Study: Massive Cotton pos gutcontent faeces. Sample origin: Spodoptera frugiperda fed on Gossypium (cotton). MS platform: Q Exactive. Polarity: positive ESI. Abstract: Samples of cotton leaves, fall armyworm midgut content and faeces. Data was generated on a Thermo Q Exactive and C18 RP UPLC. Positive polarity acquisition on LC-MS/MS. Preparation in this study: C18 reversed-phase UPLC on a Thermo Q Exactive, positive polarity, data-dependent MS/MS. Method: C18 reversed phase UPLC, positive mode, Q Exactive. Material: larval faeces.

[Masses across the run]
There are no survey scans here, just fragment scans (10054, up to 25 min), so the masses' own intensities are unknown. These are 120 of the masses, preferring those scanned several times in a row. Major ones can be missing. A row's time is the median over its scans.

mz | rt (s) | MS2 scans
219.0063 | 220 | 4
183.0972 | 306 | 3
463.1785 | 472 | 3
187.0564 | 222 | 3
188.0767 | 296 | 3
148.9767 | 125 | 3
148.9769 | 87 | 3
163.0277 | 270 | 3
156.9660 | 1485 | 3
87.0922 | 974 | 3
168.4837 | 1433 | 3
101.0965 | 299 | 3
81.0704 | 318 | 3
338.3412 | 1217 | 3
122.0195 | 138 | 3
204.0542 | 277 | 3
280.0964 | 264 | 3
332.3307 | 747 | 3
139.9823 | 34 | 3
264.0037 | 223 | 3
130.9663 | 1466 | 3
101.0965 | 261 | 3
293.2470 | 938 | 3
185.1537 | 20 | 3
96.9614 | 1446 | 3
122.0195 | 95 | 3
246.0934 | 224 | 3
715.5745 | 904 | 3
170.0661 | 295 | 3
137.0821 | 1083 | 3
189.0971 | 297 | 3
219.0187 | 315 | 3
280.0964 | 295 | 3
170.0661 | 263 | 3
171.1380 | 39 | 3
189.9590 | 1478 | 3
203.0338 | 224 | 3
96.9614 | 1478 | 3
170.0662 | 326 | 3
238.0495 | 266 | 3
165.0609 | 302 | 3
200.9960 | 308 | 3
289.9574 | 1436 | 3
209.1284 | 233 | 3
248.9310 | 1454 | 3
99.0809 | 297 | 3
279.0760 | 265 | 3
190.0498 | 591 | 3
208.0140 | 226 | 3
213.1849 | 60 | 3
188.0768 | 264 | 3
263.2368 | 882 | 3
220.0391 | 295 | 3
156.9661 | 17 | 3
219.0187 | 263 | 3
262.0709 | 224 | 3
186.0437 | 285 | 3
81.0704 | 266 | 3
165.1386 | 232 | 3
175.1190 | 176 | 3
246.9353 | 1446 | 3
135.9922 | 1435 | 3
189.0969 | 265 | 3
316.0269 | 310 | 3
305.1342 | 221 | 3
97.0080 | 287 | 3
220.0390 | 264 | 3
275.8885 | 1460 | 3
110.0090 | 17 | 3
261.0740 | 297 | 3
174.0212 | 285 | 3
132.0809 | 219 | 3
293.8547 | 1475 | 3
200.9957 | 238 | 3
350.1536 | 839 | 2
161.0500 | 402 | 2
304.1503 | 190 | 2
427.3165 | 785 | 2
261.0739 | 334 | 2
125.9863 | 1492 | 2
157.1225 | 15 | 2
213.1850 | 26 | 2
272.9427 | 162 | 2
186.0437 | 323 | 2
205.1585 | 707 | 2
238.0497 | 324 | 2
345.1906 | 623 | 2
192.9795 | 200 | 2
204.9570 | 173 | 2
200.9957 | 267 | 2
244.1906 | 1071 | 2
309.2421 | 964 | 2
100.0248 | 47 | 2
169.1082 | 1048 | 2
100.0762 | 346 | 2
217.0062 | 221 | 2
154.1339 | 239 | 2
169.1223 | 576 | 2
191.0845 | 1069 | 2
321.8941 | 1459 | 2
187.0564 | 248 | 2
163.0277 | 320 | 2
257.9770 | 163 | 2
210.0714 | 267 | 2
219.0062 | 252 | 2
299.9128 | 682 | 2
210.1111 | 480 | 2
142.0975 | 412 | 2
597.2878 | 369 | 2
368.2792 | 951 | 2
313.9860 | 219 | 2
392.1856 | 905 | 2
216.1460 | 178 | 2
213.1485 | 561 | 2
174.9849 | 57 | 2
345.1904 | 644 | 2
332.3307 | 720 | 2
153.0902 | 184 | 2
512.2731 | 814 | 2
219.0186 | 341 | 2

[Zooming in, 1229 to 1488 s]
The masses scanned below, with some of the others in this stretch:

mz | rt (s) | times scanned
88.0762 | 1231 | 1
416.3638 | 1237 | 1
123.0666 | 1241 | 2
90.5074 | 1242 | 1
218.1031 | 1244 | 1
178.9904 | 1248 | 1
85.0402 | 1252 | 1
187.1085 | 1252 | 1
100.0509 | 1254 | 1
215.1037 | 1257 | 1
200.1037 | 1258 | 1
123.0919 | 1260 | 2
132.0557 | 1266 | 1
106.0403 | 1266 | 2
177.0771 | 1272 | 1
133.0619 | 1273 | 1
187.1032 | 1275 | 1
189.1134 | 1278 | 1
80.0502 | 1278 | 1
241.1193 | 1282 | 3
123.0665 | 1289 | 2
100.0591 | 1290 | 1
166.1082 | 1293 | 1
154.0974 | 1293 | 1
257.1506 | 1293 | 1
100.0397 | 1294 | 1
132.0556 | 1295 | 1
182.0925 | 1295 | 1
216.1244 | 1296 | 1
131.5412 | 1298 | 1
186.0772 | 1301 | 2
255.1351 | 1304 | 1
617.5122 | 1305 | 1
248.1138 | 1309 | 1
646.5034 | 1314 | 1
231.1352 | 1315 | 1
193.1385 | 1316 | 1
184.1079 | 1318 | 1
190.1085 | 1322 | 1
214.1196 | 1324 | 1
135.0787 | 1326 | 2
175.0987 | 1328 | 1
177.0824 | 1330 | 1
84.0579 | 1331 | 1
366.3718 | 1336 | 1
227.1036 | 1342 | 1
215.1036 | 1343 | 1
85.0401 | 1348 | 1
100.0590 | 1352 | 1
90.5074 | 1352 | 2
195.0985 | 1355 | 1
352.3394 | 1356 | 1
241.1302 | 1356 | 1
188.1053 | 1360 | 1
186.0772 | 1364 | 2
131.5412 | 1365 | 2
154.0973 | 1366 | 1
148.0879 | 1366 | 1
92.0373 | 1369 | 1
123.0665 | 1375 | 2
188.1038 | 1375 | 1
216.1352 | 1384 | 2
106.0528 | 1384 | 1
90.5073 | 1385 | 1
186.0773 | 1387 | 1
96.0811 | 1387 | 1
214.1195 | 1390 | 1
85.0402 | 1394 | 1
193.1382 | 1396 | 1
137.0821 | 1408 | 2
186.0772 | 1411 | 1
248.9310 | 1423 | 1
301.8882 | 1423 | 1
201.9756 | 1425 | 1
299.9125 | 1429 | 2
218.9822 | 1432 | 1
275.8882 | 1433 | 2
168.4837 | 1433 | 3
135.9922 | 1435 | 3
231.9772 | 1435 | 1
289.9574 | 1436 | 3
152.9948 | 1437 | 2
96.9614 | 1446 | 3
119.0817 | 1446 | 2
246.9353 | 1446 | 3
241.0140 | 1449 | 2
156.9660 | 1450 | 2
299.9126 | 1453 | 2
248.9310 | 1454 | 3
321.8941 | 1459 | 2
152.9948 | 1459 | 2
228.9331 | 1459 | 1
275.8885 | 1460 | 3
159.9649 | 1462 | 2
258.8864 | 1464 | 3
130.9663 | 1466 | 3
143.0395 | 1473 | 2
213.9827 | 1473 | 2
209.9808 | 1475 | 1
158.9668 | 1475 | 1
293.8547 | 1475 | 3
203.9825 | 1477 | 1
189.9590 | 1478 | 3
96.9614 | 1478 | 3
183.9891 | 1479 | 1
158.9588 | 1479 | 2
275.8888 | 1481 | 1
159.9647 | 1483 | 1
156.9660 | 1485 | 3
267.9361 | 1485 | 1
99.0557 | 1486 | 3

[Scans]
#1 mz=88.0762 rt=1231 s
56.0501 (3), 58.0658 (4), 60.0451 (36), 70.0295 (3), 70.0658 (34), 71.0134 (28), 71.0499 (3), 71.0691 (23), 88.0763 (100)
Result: Neutral losses: H2O to 70.0658, C2H4 to 60.0451, CH2O to 58.0658. Low-mass fragments fit 71.0499 C4H7O+, 70.0658 C4H8N+, 60.0451 C2H6NO+, 58.0658 C3H8N+, 56.0501 C3H6N+. Formula: undetermined. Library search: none.

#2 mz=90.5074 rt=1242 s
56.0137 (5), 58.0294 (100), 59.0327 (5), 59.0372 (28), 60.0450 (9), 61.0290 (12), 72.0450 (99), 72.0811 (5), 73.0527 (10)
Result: Formula: undetermined. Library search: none.

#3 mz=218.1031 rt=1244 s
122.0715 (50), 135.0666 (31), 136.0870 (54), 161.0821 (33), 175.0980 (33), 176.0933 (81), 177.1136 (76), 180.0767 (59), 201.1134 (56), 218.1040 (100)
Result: Tentative composition C10H12N5O+. This ion alone may not settle the call.
Assigned peaks: 218.1040: C10H12N5O+ (precursor); 176.0933: C8H10N5+; 175.0980: C9H11N4+; 161.0821: C8H9N4+; 136.0870: C7H10N3+; 135.0666: C6H7N4+; 122.0715: C6H8N3+

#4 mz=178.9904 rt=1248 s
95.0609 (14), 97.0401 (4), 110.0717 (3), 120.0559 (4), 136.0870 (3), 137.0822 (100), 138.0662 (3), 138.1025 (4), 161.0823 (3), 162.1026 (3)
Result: Formula: undetermined. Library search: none.

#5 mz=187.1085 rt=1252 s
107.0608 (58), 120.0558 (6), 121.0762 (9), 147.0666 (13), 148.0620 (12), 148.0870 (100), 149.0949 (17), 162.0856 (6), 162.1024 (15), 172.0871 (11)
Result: Low-mass fragments fit 148.0870 C8H10N3+, 121.0762 C7H9N2+. Formula: undetermined. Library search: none.

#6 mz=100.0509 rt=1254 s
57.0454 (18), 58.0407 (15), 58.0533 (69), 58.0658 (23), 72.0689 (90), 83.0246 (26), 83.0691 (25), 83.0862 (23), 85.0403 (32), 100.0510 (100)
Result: Neutral losses: NH3 to 83.0246, C2H2O to 58.0407, HNCO to 57.0454. Low-mass fragments fit 85.0403 C3H5N2O+, 83.0246 C3H3N2O+, 57.0454 C2H5N2+. Formula: undetermined. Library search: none.

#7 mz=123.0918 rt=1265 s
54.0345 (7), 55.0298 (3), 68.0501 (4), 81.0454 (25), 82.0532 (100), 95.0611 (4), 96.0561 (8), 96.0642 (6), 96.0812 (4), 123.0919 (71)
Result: Ion C7H11N2+, likely [M+H]+ of C7H10N2; structure open.
Assigned peaks: 123.0919: C7H11N2+ (precursor); 81.0454: C4H5N2+; 54.0345: C3H4N+
Structure candidates for C7H10N2 [M+H]+, most likely first: N-prop-2-enyl-1H-pyrrol-2-amine, C=CCNc1ccc[nH]1, p=26%; N-prop-2-enyl-1H-pyrrol-3-amine, C=CCNc1cc[nH]c1, p=11%; N-prop-2-enylpyrrol-1-amine, C=CCNn1cccc1, p=4%; something else, p=59%

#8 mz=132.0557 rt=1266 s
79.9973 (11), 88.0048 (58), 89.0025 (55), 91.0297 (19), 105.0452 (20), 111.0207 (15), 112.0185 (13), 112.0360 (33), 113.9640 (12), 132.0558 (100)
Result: The ion is C7H6N3+. Possibly formed in the source.

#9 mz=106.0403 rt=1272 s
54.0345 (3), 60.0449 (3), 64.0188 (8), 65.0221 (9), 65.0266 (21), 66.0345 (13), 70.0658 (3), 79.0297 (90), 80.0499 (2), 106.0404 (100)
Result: Ion C5H4N3+, likely [M+H]+ of C5H3N3; structure open.
Assigned peaks: 106.0404: C5H4N3+ (precursor); 79.0297: C4H3N2+; 66.0345: C4H4N+; 65.0266: C4H3N+•; 64.0188: C4H2N+
Structure candidates for C5H3N3 [M+H]+, most likely first: pyridazine-3-carbonitrile, N#Cc1cccnn1, p=4%; 2-pyrazol-4-ylideneacetonitrile, N#CC=C1C=NN=C1, p=4%; pyrrolo[3,4-c]pyrazole, C1=NC=C2C=NN=C12, p=4%; something else, p=88%

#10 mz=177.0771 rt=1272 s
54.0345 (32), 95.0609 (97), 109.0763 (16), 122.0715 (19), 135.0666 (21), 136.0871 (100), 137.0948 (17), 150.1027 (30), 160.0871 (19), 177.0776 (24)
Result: The ion is C8H9N4O+.
Assigned peaks: 177.0776: C8H9N4O+ (precursor); 135.0666: C6H7N4+; 122.0715: C6H8N3+; 109.0763: C6H9N2+; 95.0609: C5H7N2+; 54.0345: C3H4N+

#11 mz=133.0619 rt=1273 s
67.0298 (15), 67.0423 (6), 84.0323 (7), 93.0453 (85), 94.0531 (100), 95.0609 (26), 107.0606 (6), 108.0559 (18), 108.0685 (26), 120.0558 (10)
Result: Low-mass fragments fit 120.0558 C6H6N3+, 95.0609 C5H7N2+, 67.0298 C3H3N2+. Formula: undetermined. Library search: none.

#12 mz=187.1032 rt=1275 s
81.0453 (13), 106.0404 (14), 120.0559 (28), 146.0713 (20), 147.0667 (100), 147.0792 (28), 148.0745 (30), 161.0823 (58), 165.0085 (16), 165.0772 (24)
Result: Low-mass fragments fit 81.0453 C4H5N2+. Formula: undetermined. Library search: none.

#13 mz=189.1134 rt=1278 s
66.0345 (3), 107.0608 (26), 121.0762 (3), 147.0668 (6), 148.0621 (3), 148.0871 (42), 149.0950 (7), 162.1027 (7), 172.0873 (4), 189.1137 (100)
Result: The ion is C10H13N4+.
Assigned peaks: 189.1137: C10H13N4+ (precursor); 172.0873: C10H10N3+; 162.1027: C9H12N3+; 149.0950: C8H11N3+•; 148.0871: C8H10N3+; 147.0668: C7H7N4+; 121.0762: C7H9N2+; 107.0608: C6H7N2+; 66.0345: C4H4N+

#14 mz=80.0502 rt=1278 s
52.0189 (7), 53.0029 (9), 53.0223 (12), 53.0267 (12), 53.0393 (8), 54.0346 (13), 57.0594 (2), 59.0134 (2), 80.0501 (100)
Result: Neutral losses: HCN to 53.0393, C2H4 to 52.0189. Low-mass fragments fit 54.0346 C3H4N+, 53.0393 C4H5+, 52.0189 C3H2N+. Formula: undetermined. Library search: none.

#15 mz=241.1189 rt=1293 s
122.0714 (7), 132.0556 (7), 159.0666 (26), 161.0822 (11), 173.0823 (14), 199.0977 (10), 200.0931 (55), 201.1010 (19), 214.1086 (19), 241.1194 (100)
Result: Tentative composition C12H13N6+. This ion alone may not settle the call.
Assigned peaks: 241.1194: C12H13N6+ (precursor); 214.1086: C11H12N5+; 201.1010: C10H11N5+•; 200.0931: C10H10N5+; 199.0977: C11H11N4+; 173.0823: C9H9N4+; 161.0822: C8H9N4+; 159.0666: C8H7N4+; 132.0556: C7H6N3+; 122.0714: C6H8N3+

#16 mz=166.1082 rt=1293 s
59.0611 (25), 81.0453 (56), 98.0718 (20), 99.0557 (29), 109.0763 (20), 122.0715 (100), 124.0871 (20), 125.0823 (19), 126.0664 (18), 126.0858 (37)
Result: Tentative composition C7H12N5+. The call may need more than this one scan.
Assigned peaks: 125.0823: C5H9N4+; 124.0871: C6H10N3+; 122.0715: C6H8N3+; 109.0763: C6H9N2+; 98.0718: C4H8N3+; 81.0453: C4H5N2+; 59.0611: C2H7N2+

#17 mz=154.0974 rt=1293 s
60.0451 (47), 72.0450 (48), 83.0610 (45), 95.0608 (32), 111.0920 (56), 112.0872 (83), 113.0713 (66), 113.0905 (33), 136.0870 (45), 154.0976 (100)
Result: The ion is C7H12N3O+.
Assigned peaks: 154.0976: C7H12N3O+ (precursor); 136.0870: C7H10N3+; 113.0713: C5H9N2O+; 112.0872: C5H10N3+; 111.0920: C6H11N2+; 95.0608: C5H7N2+; 83.0610: C4H7N2+; 72.0450: C3H6NO+; 60.0451: C2H6NO+

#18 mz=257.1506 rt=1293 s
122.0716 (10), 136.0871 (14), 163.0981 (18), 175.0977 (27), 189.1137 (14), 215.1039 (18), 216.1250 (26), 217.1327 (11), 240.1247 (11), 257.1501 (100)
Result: Neutral losses: NH3 to 240.1247, C3H6 to 215.1039. Ranked ion formulas (unconfirmed): C13H17N6+, score 0.73. Assuming C13H17N6+: assigned product ions: 240.1247 C13H14N5+, 216.1250 C11H14N5+, 215.1039 C10H11N6+, 189.1137 C10H13N4+, 175.0977 C9H11N4+, 163.0981 C8H11N4+, 136.0871 C7H10N3+, 122.0716 C6H8N3+. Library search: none.

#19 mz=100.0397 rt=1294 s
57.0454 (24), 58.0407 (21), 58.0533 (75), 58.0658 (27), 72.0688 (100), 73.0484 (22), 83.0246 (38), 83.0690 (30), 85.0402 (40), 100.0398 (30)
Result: Formula: undetermined. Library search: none.

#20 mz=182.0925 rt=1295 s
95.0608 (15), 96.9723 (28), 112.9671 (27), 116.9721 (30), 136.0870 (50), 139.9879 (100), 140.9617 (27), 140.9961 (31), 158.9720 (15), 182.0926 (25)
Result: Tentative composition C8H12N3O2+. This ion alone may not settle the call. Some main peaks are unassigned, so the spectrum may be mixed.

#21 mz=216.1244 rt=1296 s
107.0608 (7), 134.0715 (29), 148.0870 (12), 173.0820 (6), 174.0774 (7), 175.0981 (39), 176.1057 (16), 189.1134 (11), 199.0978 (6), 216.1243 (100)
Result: The ion is C11H14N5+.
Assigned peaks: 216.1243: C11H14N5+ (precursor); 199.0978: C11H11N4+; 189.1134: C10H13N4+; 176.1057: C9H12N4+•; 175.0981: C9H11N4+; 174.0774: C8H8N5+; 173.0820: C9H9N4+; 148.0870: C8H10N3+; 134.0715: C7H8N3+; 107.0608: C6H7N2+

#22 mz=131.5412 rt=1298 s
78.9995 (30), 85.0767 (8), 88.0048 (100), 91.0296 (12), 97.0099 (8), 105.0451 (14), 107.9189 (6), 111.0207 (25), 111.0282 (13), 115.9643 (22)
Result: Formula: undetermined. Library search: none.

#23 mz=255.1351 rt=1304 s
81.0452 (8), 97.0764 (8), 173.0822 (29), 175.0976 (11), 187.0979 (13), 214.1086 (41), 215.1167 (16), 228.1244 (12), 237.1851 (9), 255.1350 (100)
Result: The ion is C13H15N6+. This ion alone may not settle the call.
Assigned peaks: 255.1350: C13H15N6+ (precursor); 228.1244: C12H14N5+; 215.1167: C11H13N5+•; 214.1086: C11H12N5+; 187.0979: C10H11N4+; 175.0976: C9H11N4+; 173.0822: C9H9N4+; 97.0764: C5H9N2+; 81.0452: C4H5N2+

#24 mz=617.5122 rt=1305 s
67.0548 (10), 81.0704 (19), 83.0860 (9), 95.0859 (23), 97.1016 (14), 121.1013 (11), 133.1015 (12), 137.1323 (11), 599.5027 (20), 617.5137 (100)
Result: Neutral losses: H2O to 599.5027. Low-mass fragments fit 133.1015 C10H13+, 121.1013 C9H13+, 97.1016 C7H13+, 95.0859 C7H11+, 83.0860 C6H11+, 81.0704 C6H9+, 67.0548 C5H7+. Formula: undetermined. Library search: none.

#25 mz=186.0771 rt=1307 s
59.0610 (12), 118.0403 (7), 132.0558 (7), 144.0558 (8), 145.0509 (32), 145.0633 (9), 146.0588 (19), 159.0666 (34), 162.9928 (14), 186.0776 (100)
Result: Tentative composition C9H8N5+. The call may need more than this one scan.
Assigned peaks: 186.0776: C9H8N5+ (precursor); 159.0666: C8H7N4+; 146.0588: C7H6N4+•; 145.0633: C8H7N3+•; 145.0509: C7H5N4+; 144.0558: C8H6N3+; 132.0558: C7H6N3+; 118.0403: C6H4N3+

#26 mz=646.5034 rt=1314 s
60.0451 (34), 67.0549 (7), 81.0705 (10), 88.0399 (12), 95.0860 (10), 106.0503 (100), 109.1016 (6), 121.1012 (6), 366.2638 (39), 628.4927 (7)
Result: Tentative composition C39H68NO6+.
Assigned peaks: 366.2638: C21H36NO4+; 121.1012: C9H13+; 109.1016: C8H13+; 106.0503: C3H8NO3+; 95.0860: C7H11+; 88.0399: C3H6NO2+; 81.0705: C6H9+; 67.0549: C5H7+; 60.0451: C2H6NO+

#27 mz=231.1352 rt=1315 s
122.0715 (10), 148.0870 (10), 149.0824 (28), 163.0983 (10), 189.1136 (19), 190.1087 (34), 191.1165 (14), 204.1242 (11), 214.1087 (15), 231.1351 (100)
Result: The ion is C11H15N6+. This ion alone may not settle the call.
Assigned peaks: 231.1351: C11H15N6+ (precursor); 214.1087: C11H12N5+; 204.1242: C10H14N5+; 191.1165: C9H13N5+•; 190.1087: C9H12N5+; 189.1136: C10H13N4+; 163.0983: C8H11N4+; 149.0824: C7H9N4+; 148.0870: C8H10N3+; 122.0715: C6H8N3+

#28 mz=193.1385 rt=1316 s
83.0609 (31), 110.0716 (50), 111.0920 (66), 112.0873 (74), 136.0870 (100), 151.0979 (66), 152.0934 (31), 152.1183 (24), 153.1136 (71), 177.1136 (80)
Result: Formula: undetermined. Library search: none.

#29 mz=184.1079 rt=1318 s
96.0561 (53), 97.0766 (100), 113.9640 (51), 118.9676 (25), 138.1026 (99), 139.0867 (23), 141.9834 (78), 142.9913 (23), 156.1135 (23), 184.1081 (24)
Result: Ion C8H14N3O2+, likely [M+H]+ of C8H13N3O2; structure open.
Assigned peaks: 184.1081: C8H14N3O2+ (precursor); 156.1135: C7H14N3O+; 139.0867: C7H11N2O+; 138.1026: C7H12N3+; 97.0766: C5H9N2+; 96.0561: C4H6N3+

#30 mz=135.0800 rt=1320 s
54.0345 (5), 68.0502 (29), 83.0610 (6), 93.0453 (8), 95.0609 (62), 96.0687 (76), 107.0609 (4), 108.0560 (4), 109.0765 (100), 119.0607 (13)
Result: Low-mass fragments fit 119.0607 C7H7N2+, 95.0609 C5H7N2+, 93.0453 C5H5N2+, 68.0502 C4H6N+. Formula: undetermined. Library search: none.

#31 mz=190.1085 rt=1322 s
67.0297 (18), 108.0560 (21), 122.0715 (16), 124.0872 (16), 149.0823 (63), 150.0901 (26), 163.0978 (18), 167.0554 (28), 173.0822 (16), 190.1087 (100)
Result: Tentative composition C9H12N5+.
Assigned peaks: 190.1087: C9H12N5+ (precursor); 173.0822: C9H9N4+; 163.0978: C8H11N4+; 150.0901: C7H10N4+•; 149.0823: C7H9N4+; 124.0872: C6H10N3+; 122.0715: C6H8N3+; 108.0560: C5H6N3+; 67.0297: C3H3N2+

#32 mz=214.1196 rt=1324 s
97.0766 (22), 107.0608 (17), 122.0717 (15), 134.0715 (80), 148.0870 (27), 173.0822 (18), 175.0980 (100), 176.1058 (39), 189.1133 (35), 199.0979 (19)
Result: Low-mass fragments fit 148.0870 C8H10N3+, 122.0717 C6H8N3+, 107.0608 C6H7N2+, 97.0766 C5H9N2+. Formula: undetermined. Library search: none.

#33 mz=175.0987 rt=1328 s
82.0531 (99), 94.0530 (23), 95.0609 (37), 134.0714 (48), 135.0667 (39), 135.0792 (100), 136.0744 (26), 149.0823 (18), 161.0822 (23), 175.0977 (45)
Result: Low-mass fragments fit 161.0822 C8H9N4+, 149.0823 C7H9N4+, 135.0667 C6H7N4+, 134.0714 C7H8N3+, 95.0609 C5H7N2+. Formula: undetermined. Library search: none.

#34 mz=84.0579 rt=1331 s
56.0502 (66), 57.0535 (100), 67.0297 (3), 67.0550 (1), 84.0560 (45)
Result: Ion C3H6N3+, likely [M+H]+ of C3H5N3; structure open.

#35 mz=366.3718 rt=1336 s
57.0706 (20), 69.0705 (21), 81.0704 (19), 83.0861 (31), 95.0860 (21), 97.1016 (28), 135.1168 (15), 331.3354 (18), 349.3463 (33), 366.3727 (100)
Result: The ion is C24H48NO+. Likely class: Fatty Acyls.
Assigned peaks: 366.3727: C24H48NO+ (precursor); 135.1168: C10H15+; 97.1016: C7H13+; 95.0860: C7H11+; 83.0861: C6H11+; 81.0704: C6H9+; 69.0705: C5H9+; 57.0706: C4H9+

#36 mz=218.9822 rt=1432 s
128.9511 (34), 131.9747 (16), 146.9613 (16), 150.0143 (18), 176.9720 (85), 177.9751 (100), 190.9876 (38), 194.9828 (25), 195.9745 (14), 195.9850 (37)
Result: Reads as inorganic or metal-containing ion.

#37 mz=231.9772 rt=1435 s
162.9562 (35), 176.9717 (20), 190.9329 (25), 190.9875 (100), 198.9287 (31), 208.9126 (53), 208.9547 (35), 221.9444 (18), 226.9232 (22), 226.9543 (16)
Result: Reads as inorganic or metal-containing ion.

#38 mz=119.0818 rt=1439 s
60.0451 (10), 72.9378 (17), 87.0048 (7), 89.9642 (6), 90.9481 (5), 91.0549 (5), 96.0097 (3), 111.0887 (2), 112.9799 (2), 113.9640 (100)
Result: Tentative composition C4H11N2O2+. This ion alone may not settle the call. Some main peaks are unassigned, so the spectrum may be mixed.

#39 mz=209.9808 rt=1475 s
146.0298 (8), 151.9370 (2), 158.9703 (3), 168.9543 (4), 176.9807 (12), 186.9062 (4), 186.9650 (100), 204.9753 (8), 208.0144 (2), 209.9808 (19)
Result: Reads as inorganic or metal-containing ion.

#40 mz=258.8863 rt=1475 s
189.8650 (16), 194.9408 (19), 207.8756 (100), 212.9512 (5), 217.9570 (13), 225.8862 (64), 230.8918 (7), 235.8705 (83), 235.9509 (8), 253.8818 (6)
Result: Likely iron adduct ion: Fe2C4H5NO5+.

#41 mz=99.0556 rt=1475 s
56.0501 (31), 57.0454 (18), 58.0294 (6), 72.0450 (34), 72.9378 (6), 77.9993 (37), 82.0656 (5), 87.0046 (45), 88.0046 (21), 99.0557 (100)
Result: Tentative composition C4H7N2O+. A better scan would help confirm this.

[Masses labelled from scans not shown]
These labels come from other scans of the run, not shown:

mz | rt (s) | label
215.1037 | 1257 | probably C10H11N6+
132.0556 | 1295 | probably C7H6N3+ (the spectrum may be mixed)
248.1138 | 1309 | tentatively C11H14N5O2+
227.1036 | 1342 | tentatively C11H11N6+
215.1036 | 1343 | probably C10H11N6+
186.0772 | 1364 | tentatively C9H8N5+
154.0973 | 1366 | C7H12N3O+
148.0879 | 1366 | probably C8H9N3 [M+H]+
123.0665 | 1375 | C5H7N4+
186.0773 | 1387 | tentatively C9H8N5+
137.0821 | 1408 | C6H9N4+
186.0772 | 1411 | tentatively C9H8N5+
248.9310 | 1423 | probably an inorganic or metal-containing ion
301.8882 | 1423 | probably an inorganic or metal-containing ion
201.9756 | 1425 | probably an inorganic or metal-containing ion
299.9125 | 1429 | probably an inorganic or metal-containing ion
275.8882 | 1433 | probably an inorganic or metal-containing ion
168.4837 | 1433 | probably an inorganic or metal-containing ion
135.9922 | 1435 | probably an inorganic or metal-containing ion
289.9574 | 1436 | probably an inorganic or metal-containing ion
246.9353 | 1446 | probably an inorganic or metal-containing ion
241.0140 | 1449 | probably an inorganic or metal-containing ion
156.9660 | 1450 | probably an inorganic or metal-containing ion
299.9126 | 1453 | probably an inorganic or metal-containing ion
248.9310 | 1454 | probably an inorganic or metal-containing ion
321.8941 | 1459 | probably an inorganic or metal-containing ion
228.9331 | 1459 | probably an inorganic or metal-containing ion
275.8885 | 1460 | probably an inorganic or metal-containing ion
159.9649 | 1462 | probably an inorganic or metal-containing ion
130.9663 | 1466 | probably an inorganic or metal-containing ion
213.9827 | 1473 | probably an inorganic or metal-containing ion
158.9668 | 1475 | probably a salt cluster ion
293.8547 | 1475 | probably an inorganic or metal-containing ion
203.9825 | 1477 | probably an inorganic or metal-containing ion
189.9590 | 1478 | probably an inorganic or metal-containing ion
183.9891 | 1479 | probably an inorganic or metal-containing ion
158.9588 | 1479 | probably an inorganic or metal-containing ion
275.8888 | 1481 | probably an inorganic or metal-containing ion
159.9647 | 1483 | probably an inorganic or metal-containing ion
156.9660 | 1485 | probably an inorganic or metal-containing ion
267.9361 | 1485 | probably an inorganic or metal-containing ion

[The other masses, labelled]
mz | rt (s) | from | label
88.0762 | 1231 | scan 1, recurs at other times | not assigned (perhaps background, or a peak's tail)
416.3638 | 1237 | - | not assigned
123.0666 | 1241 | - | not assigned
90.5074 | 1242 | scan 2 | not assigned
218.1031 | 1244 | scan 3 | tentatively C10H12N5O+
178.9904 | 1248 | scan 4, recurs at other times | not assigned (perhaps background, or a peak's tail)
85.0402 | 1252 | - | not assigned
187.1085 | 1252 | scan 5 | not assigned
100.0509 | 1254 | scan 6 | not assigned
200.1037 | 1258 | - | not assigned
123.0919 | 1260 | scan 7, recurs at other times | probably C7H10N2 [M+H]+ (perhaps background, or a peak's tail)
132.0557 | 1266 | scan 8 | probably C7H6N3+
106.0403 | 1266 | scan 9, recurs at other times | probably C5H3N3 [M+H]+ (perhaps background, or a peak's tail)
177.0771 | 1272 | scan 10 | C8H9N4O+
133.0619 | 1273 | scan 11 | not assigned
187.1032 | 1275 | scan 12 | not assigned
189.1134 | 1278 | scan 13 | C10H13N4+
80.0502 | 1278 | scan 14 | not assigned
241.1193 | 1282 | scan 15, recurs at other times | tentatively C12H13N6+ (perhaps background, or a peak's tail)
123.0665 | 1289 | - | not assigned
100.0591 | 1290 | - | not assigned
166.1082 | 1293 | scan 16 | tentatively C7H12N5+
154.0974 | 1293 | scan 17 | C7H12N3O+
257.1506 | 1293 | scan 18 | not assigned
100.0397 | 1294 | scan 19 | not assigned
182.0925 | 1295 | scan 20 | tentatively C8H12N3O2+ (the spectrum may be mixed)
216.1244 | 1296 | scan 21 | C11H14N5+
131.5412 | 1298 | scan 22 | not assigned
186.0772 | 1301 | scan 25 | tentatively C9H8N5+
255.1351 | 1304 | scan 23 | probably C13H15N6+
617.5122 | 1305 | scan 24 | not assigned
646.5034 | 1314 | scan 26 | tentatively C39H68NO6+
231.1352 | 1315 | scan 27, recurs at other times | probably C11H15N6+ (perhaps background, or a peak's tail)
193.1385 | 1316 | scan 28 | not assigned
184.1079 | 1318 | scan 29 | probably C8H13N3O2 [M+H]+
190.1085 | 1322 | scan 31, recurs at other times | tentatively C9H12N5+ (perhaps background, or a peak's tail)
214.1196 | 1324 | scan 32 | not assigned
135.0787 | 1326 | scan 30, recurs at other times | not assigned (perhaps background, or a peak's tail)
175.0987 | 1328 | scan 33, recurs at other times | not assigned (perhaps background, or a peak's tail)
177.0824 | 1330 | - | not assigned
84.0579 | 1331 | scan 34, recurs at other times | probably C3H5N3 [M+H]+ (perhaps background, or a peak's tail)
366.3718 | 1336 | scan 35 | C24H48NO+
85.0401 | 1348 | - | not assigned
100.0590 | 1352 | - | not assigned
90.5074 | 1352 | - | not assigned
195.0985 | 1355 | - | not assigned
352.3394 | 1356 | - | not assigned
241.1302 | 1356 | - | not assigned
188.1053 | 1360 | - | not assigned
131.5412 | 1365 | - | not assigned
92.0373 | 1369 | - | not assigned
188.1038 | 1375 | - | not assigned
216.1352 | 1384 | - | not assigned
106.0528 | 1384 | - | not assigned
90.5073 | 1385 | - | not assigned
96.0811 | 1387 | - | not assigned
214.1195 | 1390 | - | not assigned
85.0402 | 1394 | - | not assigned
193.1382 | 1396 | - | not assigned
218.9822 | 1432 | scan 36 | probably an inorganic or metal-containing ion
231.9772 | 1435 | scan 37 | probably an inorganic or metal-containing ion
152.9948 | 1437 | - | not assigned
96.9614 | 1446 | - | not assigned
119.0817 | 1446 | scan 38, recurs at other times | tentatively C4H11N2O2+ (the spectrum may be mixed) (perhaps background, or a peak's tail)
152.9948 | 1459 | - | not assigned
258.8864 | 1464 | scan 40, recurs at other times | probably an iron adduct ion (perhaps background, or a peak's tail)
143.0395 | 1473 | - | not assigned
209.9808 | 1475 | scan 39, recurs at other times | probably an inorganic or metal-containing ion (perhaps background, or a peak's tail)
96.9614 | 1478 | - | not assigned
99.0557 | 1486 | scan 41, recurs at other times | tentatively C4H7N2O+ (perhaps background, or a peak's tail)